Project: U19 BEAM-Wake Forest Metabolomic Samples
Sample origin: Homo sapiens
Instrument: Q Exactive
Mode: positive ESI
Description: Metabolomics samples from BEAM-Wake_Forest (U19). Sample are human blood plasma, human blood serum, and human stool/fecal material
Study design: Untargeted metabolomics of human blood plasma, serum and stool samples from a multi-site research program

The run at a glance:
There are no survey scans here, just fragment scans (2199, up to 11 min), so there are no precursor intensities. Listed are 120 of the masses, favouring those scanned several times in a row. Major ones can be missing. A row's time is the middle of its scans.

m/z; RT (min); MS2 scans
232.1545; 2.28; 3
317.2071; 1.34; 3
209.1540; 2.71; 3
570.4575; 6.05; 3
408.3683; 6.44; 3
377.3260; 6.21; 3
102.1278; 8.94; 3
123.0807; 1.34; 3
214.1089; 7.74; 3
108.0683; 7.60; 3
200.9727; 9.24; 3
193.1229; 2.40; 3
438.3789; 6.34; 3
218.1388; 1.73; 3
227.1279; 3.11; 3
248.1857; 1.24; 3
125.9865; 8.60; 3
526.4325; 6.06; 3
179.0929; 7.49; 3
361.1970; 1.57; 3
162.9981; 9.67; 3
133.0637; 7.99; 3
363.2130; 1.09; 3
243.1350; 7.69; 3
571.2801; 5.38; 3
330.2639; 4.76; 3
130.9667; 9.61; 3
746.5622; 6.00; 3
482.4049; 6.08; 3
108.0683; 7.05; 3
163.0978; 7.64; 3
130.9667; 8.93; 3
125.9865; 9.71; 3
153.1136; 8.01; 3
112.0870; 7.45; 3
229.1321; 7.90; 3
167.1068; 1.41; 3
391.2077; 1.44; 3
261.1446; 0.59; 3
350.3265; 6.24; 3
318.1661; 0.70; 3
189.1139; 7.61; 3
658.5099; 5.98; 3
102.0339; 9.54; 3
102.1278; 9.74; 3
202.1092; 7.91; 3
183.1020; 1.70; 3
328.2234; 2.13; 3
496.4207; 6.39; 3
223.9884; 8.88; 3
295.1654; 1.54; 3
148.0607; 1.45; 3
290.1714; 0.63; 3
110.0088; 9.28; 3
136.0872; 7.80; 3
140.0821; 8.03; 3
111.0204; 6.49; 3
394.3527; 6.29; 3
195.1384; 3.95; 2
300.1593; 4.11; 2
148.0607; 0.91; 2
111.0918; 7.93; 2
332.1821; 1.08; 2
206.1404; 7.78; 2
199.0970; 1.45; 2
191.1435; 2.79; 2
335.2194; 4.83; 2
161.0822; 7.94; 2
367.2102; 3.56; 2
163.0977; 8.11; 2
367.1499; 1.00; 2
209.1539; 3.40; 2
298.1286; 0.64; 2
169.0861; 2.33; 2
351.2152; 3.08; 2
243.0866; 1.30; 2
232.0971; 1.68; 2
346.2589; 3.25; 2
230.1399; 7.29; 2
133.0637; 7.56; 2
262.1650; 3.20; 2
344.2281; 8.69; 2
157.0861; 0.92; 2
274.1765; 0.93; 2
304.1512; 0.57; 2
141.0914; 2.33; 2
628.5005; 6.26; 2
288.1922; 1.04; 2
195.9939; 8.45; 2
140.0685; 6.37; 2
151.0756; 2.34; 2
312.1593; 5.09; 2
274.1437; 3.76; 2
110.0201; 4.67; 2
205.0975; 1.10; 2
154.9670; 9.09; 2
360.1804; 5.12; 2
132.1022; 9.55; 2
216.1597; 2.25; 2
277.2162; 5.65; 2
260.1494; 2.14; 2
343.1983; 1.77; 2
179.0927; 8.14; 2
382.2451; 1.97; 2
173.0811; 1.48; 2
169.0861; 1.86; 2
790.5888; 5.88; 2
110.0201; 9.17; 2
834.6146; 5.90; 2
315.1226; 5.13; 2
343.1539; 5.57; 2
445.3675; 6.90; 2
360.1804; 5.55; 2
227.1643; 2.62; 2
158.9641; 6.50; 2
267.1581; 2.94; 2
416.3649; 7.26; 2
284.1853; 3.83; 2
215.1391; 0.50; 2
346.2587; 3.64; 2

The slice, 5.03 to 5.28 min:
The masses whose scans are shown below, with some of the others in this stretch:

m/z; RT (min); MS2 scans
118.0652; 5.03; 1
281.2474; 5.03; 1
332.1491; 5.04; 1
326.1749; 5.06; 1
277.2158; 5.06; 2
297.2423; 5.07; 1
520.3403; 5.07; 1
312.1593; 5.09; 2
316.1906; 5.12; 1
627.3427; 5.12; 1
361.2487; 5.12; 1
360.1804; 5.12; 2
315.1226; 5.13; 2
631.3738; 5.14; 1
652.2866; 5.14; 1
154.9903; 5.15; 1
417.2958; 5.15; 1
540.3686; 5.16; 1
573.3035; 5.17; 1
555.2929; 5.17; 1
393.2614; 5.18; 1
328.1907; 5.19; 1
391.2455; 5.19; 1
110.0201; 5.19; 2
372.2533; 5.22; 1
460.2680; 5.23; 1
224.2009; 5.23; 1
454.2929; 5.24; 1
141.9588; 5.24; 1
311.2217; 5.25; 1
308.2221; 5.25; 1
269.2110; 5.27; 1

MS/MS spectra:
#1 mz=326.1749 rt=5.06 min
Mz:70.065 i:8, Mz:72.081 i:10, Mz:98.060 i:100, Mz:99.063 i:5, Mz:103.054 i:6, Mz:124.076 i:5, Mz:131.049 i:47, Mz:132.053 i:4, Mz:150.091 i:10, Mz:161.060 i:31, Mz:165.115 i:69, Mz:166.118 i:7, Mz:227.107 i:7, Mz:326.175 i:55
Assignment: The ion is C20H24NO3+. Confidence 1.00.
Peak formulas, by exact mass: m/z 326.175 C20H24NO3+ precursor | m/z 227.107 C15H15O2+ loss of C5H9NO | m/z 165.115 C10H15NO+• | m/z 161.060 C10H9O2+ loss of C10H15NO | m/z 150.091 C9H12NO+ loss of C11H12O2 | m/z 131.049 C9H7O+ loss of C11H17NO2 | m/z 124.076 C7H10NO+ | m/z 103.054 C8H7+ | m/z 98.060 C5H8NO+ | m/z 72.081 C4H10N+ | m/z 70.065 C4H8N+

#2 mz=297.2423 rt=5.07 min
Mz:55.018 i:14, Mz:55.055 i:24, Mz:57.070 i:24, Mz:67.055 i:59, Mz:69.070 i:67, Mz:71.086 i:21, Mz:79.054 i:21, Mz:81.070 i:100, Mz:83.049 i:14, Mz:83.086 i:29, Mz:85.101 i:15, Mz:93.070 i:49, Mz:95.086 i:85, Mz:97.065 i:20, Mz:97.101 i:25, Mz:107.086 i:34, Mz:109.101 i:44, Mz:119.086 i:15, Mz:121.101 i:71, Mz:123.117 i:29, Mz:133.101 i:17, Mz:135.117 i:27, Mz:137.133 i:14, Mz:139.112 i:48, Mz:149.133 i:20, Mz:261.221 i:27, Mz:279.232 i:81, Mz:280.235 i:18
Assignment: A weak lead: FA 18:1;O2, C18H34O4, [M+H-H2O]+. Confidence 0.54.
Peak formulas, by exact mass: m/z 279.232 C18H31O2+ loss of H2O | m/z 261.221 C18H29O+ loss of 2 H2O | m/z 149.133 C11H17+ loss of C7H16O3 | m/z 139.112 C9H15O+ loss of C9H18O2 | m/z 137.133 C10H17+ loss of C8H16O3 | m/z 135.117 C10H15+ loss of C8H18O3 | m/z 133.101 C10H13+ | m/z 123.117 C9H15+ loss of C9H18O3 | m/z 121.101 C9H13+ loss of C9H20O3 | m/z 119.086 C9H11+ | m/z 109.101 C8H13+ loss of C10H20O3 | m/z 107.086 C8H11+ loss of C10H22O3 | m/z 97.101 C7H13+ | m/z 97.065 C6H9O+ | m/z 95.086 C7H11+ | m/z 93.070 C7H9+ | m/z 85.101 C6H13+ | m/z 83.086 C6H11+ | m/z 83.049 C5H7O+ | m/z 81.070 C6H9+ | m/z 79.054 C6H7+ | m/z 71.086 C5H11+ | m/z 69.070 C5H9+ | m/z 67.055 C5H7+ | m/z 57.070 C4H9+ | m/z 55.055 C4H7+ | m/z 55.018 C3H3O+

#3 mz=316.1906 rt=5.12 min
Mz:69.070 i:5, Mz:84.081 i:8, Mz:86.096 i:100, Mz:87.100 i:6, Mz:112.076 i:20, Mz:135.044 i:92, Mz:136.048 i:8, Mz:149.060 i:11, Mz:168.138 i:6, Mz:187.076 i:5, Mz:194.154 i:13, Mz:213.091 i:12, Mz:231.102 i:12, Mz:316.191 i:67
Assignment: C19H25NO3, [M+H]+: piperettine or an isomer (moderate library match). O=C(CCCCC=Cc1ccc2c(c1)OCO2)N1CCCCC1.
Peak formulas, by exact mass: m/z 316.191 C19H26NO3+ precursor | m/z 231.102 C14H15O3+ loss of C5H11N | m/z 213.091 C14H13O2+ loss of C5H13NO | m/z 194.154 C12H20NO+ loss of C7H6O2 | m/z 187.076 C12H11O2+ loss of C7H15NO | m/z 135.044 C8H7O2+ loss of C11H19NO | m/z 112.076 C6H10NO+ | m/z 86.096 C5H12N+ | m/z 84.081 C5H10N+

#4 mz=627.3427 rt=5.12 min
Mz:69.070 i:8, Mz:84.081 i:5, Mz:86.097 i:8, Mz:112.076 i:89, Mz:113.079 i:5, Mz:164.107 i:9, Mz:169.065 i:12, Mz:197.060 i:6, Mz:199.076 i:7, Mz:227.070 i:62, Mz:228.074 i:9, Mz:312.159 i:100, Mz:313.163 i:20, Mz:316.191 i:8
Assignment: Ion formula probably C38H47N2O6+. Another ion of the same compound would help confirm this. Confidence 0.66.
Peak formulas, by exact mass: m/z 316.191 C19H26NO3+ | m/z 312.159 C19H22NO3+ | m/z 227.070 C14H11O3+ | m/z 199.076 C13H11O2+ | m/z 197.060 C13H9O2+ | m/z 169.065 C12H9O+ | m/z 164.107 C10H14NO+ | m/z 112.076 C6H10NO+ | m/z 86.097 C5H12N+ | m/z 84.081 C5H10N+ | m/z 69.070 C5H9+

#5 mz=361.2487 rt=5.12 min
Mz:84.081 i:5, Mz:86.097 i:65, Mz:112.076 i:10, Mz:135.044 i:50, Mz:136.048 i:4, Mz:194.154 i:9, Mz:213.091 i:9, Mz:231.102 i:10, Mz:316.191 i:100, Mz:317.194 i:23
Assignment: Likely formula C21H32N2O3 ([M+H]+, ion C21H33N2O3+). Confidence 0.75.
Peak formulas, by exact mass: m/z 316.191 C19H26NO3+ loss of C2H7N | m/z 231.102 C14H15O3+ loss of C7H18N2 | m/z 194.154 C12H20NO+ loss of C9H13NO2 | m/z 135.044 C8H7O2+ | m/z 112.076 C6H10NO+ | m/z 86.097 C5H12N+ | m/z 84.081 C5H10N+

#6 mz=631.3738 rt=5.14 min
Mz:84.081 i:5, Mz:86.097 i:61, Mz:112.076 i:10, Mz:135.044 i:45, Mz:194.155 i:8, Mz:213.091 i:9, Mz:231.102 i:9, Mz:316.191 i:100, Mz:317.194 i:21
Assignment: Comes out with scan 3, and the two masses fit one molecule, C19H25NO3, as [M+H]+ there and [2M+H]+ here. So this ion is probably C38H51N2O6+.
Peak formulas, by exact mass: m/z 316.191 C19H26NO3+ | m/z 231.102 C14H15O3+ | m/z 213.091 C14H13O2+ | m/z 194.155 C12H20NO+ | m/z 135.044 C8H7O2+ | m/z 112.076 C6H10NO+ | m/z 86.097 C5H12N+ | m/z 84.081 C5H10N+

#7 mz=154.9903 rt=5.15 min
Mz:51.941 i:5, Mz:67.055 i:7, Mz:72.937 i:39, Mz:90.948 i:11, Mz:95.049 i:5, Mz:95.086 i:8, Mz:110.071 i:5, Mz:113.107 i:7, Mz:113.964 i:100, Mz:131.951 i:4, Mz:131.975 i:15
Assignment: Probably not a sample metabolite as such: iron adduct ion, FeC4H7N2O+. Confidence 0.94.

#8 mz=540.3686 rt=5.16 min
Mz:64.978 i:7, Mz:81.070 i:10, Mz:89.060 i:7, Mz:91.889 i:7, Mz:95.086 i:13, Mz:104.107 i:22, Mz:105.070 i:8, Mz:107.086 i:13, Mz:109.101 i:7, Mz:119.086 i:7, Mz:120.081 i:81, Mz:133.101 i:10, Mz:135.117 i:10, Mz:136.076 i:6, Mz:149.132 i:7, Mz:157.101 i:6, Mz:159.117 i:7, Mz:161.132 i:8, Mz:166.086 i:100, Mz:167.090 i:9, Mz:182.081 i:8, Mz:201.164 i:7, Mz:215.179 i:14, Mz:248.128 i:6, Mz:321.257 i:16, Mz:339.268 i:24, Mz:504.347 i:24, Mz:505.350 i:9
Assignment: Tentatively Phe-DCA, CC(CCC(=O)NC(Cc1ccccc1)C(=O)O)C1CCC2C3CCC4CC(O)CCC4(C)C3CC(O)C12C (C33H49NO5, [M+H]+). Confidence 0.70.
Ranked candidates for C33H49NO5 [M+H]+: Phe-DCA, CC(CCC(=O)NC(Cc1ccccc1)C(=O)O)C1CCC2C3CCC4CC(O)CCC4(C)C3CC(O)C12C (0.70) | Phenylalanine conjugated chenodeoxycholic acid, CC(CCC(=O)NC(Cc1ccccc1)C(=O)O)C1CCC2C3C(O)CC4CC(O)CCC4(C)C3CCC12C (0.04) | not listed (0.26)
Peak formulas, by exact mass: m/z 504.347 C33H46NO3+ loss of 2 H2O | m/z 339.268 C24H35O+ | m/z 321.257 C24H33+ | m/z 248.128 C14H18NO3+ | m/z 215.179 C16H23+ | m/z 201.164 C15H21+ | m/z 182.081 C9H12NO3+ | m/z 166.086 C9H12NO2+ | m/z 161.132 C12H17+ | m/z 159.117 C12H15+ | m/z 157.101 C12H13+ | m/z 149.132 C11H17+ | m/z 136.076 C8H10NO+ | m/z 135.117 C10H15+ | m/z 133.101 C10H13+ | m/z 120.081 C8H10N+ | m/z 119.086 C9H11+ | m/z 109.101 C8H13+ | m/z 107.086 C8H11+ | m/z 105.070 C8H9+ | m/z 104.107 C5H14NO+ | m/z 95.086 C7H11+ | m/z 81.070 C6H9+

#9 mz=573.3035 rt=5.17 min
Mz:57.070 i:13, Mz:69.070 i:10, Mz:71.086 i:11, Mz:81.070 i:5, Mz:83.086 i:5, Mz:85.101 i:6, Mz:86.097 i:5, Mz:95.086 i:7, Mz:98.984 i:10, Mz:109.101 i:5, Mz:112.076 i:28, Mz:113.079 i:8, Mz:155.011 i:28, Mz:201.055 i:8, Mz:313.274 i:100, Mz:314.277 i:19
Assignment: Probably LPI 16:0, C25H49O12P, as [M+H]+. Confidence 0.75.
Peak formulas, by exact mass: m/z 313.274 C19H37O3+ | m/z 201.055 C12H9O3+ | m/z 155.011 C3H8O5P+ | m/z 109.101 C8H13+ | m/z 98.984 H4O4P+ | m/z 95.086 C7H11+ | m/z 85.101 C6H13+ | m/z 83.086 C6H11+ | m/z 81.070 C6H9+ | m/z 71.086 C5H11+ | m/z 69.070 C5H9+ | m/z 57.070 C4H9+

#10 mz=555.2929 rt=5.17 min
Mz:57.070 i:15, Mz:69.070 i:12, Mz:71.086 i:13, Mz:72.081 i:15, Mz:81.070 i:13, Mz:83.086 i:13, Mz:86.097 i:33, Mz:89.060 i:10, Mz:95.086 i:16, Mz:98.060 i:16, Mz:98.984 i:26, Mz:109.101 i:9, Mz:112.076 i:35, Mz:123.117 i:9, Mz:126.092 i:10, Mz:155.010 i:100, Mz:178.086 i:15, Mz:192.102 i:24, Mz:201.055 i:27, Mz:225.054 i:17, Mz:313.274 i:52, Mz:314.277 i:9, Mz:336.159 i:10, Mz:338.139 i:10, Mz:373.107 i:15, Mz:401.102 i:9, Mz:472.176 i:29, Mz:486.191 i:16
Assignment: By mass alone: 126.092 C7H12NO+, 123.117 C9H15+, 112.076 C6H10NO+, 109.101 C8H13+, 98.060 C5H8NO+, 95.086 C7H11+, 89.060 C4H9O2+, 86.097 C5H12N+, 83.086 C6H11+, 81.070 C6H9+, 72.081 C4H10N+, 71.086 C5H11+, 69.070 C5H9+, 57.070 C4H9+. Often a marker: 86.097 (leucine or isoleucine immonium); isomers are possible.

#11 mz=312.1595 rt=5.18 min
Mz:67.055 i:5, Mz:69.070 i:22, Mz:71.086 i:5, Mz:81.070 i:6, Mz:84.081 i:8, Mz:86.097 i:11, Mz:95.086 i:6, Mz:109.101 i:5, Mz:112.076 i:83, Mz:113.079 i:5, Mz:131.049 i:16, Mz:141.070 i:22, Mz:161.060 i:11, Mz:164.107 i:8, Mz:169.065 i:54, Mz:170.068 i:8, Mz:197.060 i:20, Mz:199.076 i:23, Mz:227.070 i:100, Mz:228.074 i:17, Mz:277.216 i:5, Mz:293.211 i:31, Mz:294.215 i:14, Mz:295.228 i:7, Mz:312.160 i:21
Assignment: The ion is C19H22NO3+. Confidence 1.00.
Peak formulas, by exact mass: m/z 312.160 C19H22NO3+ precursor | m/z 227.070 C14H11O3+ loss of C5H11N | m/z 199.076 C13H11O2+ loss of C6H11NO | m/z 197.060 C13H9O2+ loss of C6H13NO | m/z 169.065 C12H9O+ loss of C7H13NO2 | m/z 164.107 C10H14NO+ loss of C9H8O2 | m/z 161.060 C10H9O2+ loss of C9H13NO | m/z 141.070 C11H9+ loss of C8H13NO3 | m/z 131.049 C9H7O+ loss of C10H15NO2 | m/z 112.076 C6H10NO+ | m/z 109.101 C8H13+ | m/z 95.086 C7H11+ | m/z 86.097 C5H12N+ | m/z 84.081 C5H10N+ | m/z 81.070 C6H9+ | m/z 71.086 C5H11+ | m/z 69.070 C5H9+ | m/z 67.055 C5H7+

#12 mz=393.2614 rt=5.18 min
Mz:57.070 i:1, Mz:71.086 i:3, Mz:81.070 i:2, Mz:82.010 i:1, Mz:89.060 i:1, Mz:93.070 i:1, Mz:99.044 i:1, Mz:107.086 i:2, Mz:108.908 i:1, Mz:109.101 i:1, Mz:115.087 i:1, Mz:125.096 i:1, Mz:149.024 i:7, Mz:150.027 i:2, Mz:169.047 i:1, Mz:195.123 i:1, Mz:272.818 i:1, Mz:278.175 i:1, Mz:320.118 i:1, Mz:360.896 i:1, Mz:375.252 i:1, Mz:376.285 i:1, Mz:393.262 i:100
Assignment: Ion formula probably C21H38NaO5+. This scan alone may not settle the call.

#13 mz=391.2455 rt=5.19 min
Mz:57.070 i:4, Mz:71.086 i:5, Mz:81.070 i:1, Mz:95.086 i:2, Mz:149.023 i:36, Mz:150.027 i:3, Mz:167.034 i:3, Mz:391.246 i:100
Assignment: Ion formula probably C21H36NaO5+. This scan alone may not settle the call. Confidence 0.74.
Peak formulas, by exact mass: m/z 391.246 C21H36NaO5+ precursor | m/z 167.034 C8H7O4+ | m/z 149.023 C8H5O3+ | m/z 95.086 C7H11+ | m/z 81.070 C6H9+ | m/z 71.086 C5H11+ | m/z 57.070 C4H9+

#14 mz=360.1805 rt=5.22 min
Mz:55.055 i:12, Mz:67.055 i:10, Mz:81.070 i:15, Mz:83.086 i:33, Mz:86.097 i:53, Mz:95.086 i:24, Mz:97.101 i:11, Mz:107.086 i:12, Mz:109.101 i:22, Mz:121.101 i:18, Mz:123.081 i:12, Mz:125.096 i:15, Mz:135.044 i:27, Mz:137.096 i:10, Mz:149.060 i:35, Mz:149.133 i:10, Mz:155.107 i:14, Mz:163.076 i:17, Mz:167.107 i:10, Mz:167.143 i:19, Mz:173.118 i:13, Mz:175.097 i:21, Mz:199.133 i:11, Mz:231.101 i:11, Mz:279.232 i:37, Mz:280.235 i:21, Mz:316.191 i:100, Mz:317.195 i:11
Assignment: Likely formula C20H25NO5 ([M+H]+, ion C20H26NO5+). Confidence 0.82.
Peak formulas, by exact mass: m/z 316.191 C19H26NO3+ loss of CO2 | m/z 231.101 C14H15O3+ loss of C6H11NO2 | m/z 199.133 C11H19O3+ loss of C9H7NO2 | m/z 175.097 C8H15O4+ loss of C12H11NO | m/z 173.118 C9H17O3+ loss of C11H9NO2 | m/z 167.143 C11H19O+ loss of C9H7NO4 | m/z 167.107 C10H15O2+ loss of C10H11NO3 | m/z 163.076 C10H11O2+ loss of C10H15NO3 | m/z 155.107 C9H15O2+ | m/z 149.133 C11H17+ | m/z 149.060 C9H9O2+ | m/z 137.096 C9H13O+ | m/z 135.044 C8H7O2+ | m/z 125.096 C8H13O+ | m/z 123.081 C8H11O+ | m/z 121.101 C9H13+ | m/z 109.101 C8H13+ | m/z 107.086 C8H11+ | m/z 97.101 C7H13+ | m/z 95.086 C7H11+ | m/z 86.097 C5H12N+ | m/z 83.086 C6H11+ | m/z 81.070 C6H9+ | m/z 67.055 C5H7+ | m/z 55.055 C4H7+

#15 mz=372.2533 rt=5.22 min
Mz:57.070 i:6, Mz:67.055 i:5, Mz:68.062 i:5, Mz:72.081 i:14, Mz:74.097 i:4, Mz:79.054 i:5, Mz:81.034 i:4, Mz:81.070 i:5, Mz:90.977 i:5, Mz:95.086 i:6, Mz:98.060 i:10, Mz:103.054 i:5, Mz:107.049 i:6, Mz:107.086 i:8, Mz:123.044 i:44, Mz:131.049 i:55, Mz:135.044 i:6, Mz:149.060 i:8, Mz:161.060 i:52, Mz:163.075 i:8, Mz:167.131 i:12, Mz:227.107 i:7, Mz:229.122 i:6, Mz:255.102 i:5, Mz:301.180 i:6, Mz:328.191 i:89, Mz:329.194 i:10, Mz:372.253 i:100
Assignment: Likely formula C23H33NO3 ([M+H]+, ion C23H34NO3+). Confidence 0.97.
Ranked candidates for C23H33NO3 [M+H]+: CC(C)CNC(=O)C=CC=CCCCCCCC=Cc1ccc(O)c(O)c1 (in silico) (0.12) | CC(C)CNC(=O)C=CCCCCCCCC=Cc1ccc2c(c1)OCO2 (0.04) | O=C(C=CCCCCCCCCC=Cc1ccc(O)c(O)c1)N1CCCC1 (in silico) (0.03) | not listed (0.81)
Peak formulas, by exact mass: m/z 372.253 C23H34NO3+ precursor | m/z 328.191 C20H26NO3+ loss of C3H8 | m/z 301.180 C19H25O3+ loss of C4H9N | m/z 229.122 C15H17O2+ loss of C8H17NO | m/z 227.107 C15H15O2+ loss of C8H19NO | m/z 163.075 C10H11O2+ | m/z 161.060 C10H9O2+ | m/z 149.060 C9H9O2+ | m/z 135.044 C8H7O2+ | m/z 131.049 C9H7O+ | m/z 123.044 C7H7O2+ | m/z 107.086 C8H11+ | m/z 107.049 C7H7O+ | m/z 103.054 C8H7+ | m/z 98.060 C5H8NO+ | m/z 95.086 C7H11+ | m/z 81.070 C6H9+ | m/z 81.034 C5H5O+ | m/z 79.054 C6H7+ | m/z 74.097 C4H12N+ | m/z 72.081 C4H10N+ | m/z 67.055 C5H7+ | m/z 57.070 C4H9+

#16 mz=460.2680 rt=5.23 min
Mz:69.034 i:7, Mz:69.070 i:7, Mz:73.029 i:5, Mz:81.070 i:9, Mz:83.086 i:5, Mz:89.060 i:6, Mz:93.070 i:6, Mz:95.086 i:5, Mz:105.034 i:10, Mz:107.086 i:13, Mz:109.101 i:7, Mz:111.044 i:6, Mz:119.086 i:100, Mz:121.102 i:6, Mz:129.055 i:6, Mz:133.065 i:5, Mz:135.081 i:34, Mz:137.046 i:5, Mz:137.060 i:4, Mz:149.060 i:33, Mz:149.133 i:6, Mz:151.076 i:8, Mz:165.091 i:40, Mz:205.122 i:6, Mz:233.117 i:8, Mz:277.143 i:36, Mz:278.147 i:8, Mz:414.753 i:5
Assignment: Likely formula C26H34O6 ([M+NH4]+, ion C26H38NO6+). This scan alone may not settle the call. Confidence 0.75.
Peak formulas, by exact mass: m/z 277.143 C16H21O4+ loss of C10H17NO2 | m/z 233.117 C14H17O3+ | m/z 205.122 C13H17O2+ | m/z 165.091 C10H13O2+ | m/z 151.076 C9H11O2+ | m/z 149.133 C11H17+ | m/z 149.060 C9H9O2+ | m/z 137.060 C8H9O2+ | m/z 135.081 C9H11O+ | m/z 133.065 C9H9O+ | m/z 129.055 C6H9O3+ | m/z 121.102 C9H13+ | m/z 119.086 C9H11+ | m/z 111.044 C6H7O2+ | m/z 109.101 C8H13+ | m/z 107.086 C8H11+ | m/z 105.034 C7H5O+ | m/z 95.086 C7H11+ | m/z 93.070 C7H9+ | m/z 83.086 C6H11+ | m/z 81.070 C6H9+ | m/z 73.029 C3H5O2+ | m/z 69.070 C5H9+ | m/z 69.034 C4H5O+

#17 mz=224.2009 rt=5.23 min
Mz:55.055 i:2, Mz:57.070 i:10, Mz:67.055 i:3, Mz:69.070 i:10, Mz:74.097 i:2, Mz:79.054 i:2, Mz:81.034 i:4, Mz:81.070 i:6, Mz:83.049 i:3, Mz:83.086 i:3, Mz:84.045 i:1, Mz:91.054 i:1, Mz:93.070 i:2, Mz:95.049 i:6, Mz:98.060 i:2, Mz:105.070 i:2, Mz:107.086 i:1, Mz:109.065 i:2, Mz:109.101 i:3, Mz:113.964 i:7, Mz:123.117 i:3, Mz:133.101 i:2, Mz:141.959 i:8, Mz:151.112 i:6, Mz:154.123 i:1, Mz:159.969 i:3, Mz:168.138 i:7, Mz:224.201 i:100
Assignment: Probably FA 10:2 amide of isobutylamine, C14H25NO, as [M+H]+. Confidence 0.79.
Peak formulas, by exact mass: m/z 224.201 C14H26NO+ precursor | m/z 168.138 C10H18NO+ loss of C4H8 | m/z 154.123 C9H16NO+ loss of C5H10 | m/z 151.112 C10H15O+ loss of C4H11N | m/z 123.117 C9H15+ loss of C5H11NO | m/z 109.101 C8H13+ loss of C6H13NO | m/z 109.065 C7H9O+ loss of C7H17N | m/z 107.086 C8H11+ loss of C6H15NO | m/z 105.070 C8H9+ | m/z 98.060 C5H8NO+ loss of C9H18 | m/z 95.049 C6H7O+ loss of C8H19N | m/z 93.070 C7H9+ loss of C7H17NO | m/z 91.054 C7H7+ | m/z 84.045 C4H6NO+ loss of C10H20 | m/z 83.086 C6H11+ loss of C8H15NO | m/z 83.049 C5H7O+ loss of C9H19N | m/z 81.070 C6H9+ loss of C8H17NO | m/z 81.034 C5H5O+ loss of C9H21N | m/z 79.054 C6H7+ loss of C8H19NO | m/z 74.097 C4H12N+ loss of C10H14O | m/z 69.070 C5H9+ loss of C9H17NO | m/z 67.055 C5H7+ loss of C9H19NO | m/z 57.070 C4H9+ loss of C10H17NO | m/z 55.055 C4H7+ loss of C10H19NO

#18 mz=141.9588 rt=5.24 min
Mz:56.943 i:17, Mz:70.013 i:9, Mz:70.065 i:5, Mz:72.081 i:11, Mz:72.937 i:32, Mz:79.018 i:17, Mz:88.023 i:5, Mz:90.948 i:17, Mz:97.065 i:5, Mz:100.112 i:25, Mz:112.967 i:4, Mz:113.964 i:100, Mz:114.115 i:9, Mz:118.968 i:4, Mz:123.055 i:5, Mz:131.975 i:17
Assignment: Reads as inorganic or metal-containing ion. Confidence 0.80.

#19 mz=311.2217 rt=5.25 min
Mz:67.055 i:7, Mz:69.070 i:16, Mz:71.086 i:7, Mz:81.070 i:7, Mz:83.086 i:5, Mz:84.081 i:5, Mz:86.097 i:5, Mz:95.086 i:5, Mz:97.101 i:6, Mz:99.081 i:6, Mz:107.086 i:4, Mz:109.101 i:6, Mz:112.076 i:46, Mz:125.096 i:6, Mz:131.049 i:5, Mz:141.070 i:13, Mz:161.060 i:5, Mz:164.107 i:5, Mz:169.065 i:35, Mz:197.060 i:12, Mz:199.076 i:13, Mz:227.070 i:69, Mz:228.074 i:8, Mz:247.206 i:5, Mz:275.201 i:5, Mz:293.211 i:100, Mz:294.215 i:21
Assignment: Ion formula probably C18H31O4+.

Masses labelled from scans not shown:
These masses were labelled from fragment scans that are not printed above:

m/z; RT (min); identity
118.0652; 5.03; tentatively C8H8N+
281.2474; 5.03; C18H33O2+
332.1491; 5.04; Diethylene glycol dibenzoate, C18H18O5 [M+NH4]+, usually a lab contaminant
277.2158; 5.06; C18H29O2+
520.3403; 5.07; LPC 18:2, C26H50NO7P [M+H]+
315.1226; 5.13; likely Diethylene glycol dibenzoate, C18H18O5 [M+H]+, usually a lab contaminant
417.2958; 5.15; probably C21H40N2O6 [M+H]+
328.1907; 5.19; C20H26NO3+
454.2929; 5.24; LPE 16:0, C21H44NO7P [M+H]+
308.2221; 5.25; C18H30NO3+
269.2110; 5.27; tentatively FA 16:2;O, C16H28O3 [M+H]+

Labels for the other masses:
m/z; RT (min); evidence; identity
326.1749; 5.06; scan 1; C20H24NO3+
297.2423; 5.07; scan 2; tentatively FA 18:1;O2, C18H34O4 [M+H-H2O]+
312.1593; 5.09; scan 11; C19H22NO3+
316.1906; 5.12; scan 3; tentatively piperettine or an isomer, C19H25NO3 [M+H]+
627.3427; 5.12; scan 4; tentatively C38H47N2O6+
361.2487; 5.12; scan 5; probably C21H32N2O3 [M+H]+
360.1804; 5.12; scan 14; probably C20H25NO5 [M+H]+
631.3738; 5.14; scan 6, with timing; probably [2M+H]+ of the molecule that gives 316.1906 (tentatively piperettine or an isomer)
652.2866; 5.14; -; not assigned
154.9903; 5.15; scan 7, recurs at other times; probably an iron adduct ion (perhaps background, or a peak's tail)
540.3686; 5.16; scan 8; tentatively Phe-DCA, C33H49NO5 [M+H]+
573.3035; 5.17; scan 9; likely LPI 16:0, C25H49O12P [M+H]+
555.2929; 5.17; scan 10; not assigned
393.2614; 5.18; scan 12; tentatively C21H38NaO5+
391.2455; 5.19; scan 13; tentatively C21H36NaO5+
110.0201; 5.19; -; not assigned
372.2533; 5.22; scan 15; probably C23H33NO3 [M+H]+
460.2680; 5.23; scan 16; probably C26H34O6 [M+NH4]+
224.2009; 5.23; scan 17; likely FA 10:2 amide of isobutylamine, C14H25NO [M+H]+
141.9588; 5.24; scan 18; probably an inorganic or metal-containing ion
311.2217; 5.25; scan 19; tentatively C18H31O4+

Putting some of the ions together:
- At 5.12 min, 2 masses probably come from one molecule, tentatively piperettine or an isomer (C19H25NO3): 316.1906 [M+H]+ and 631.3738 [2M+H]+.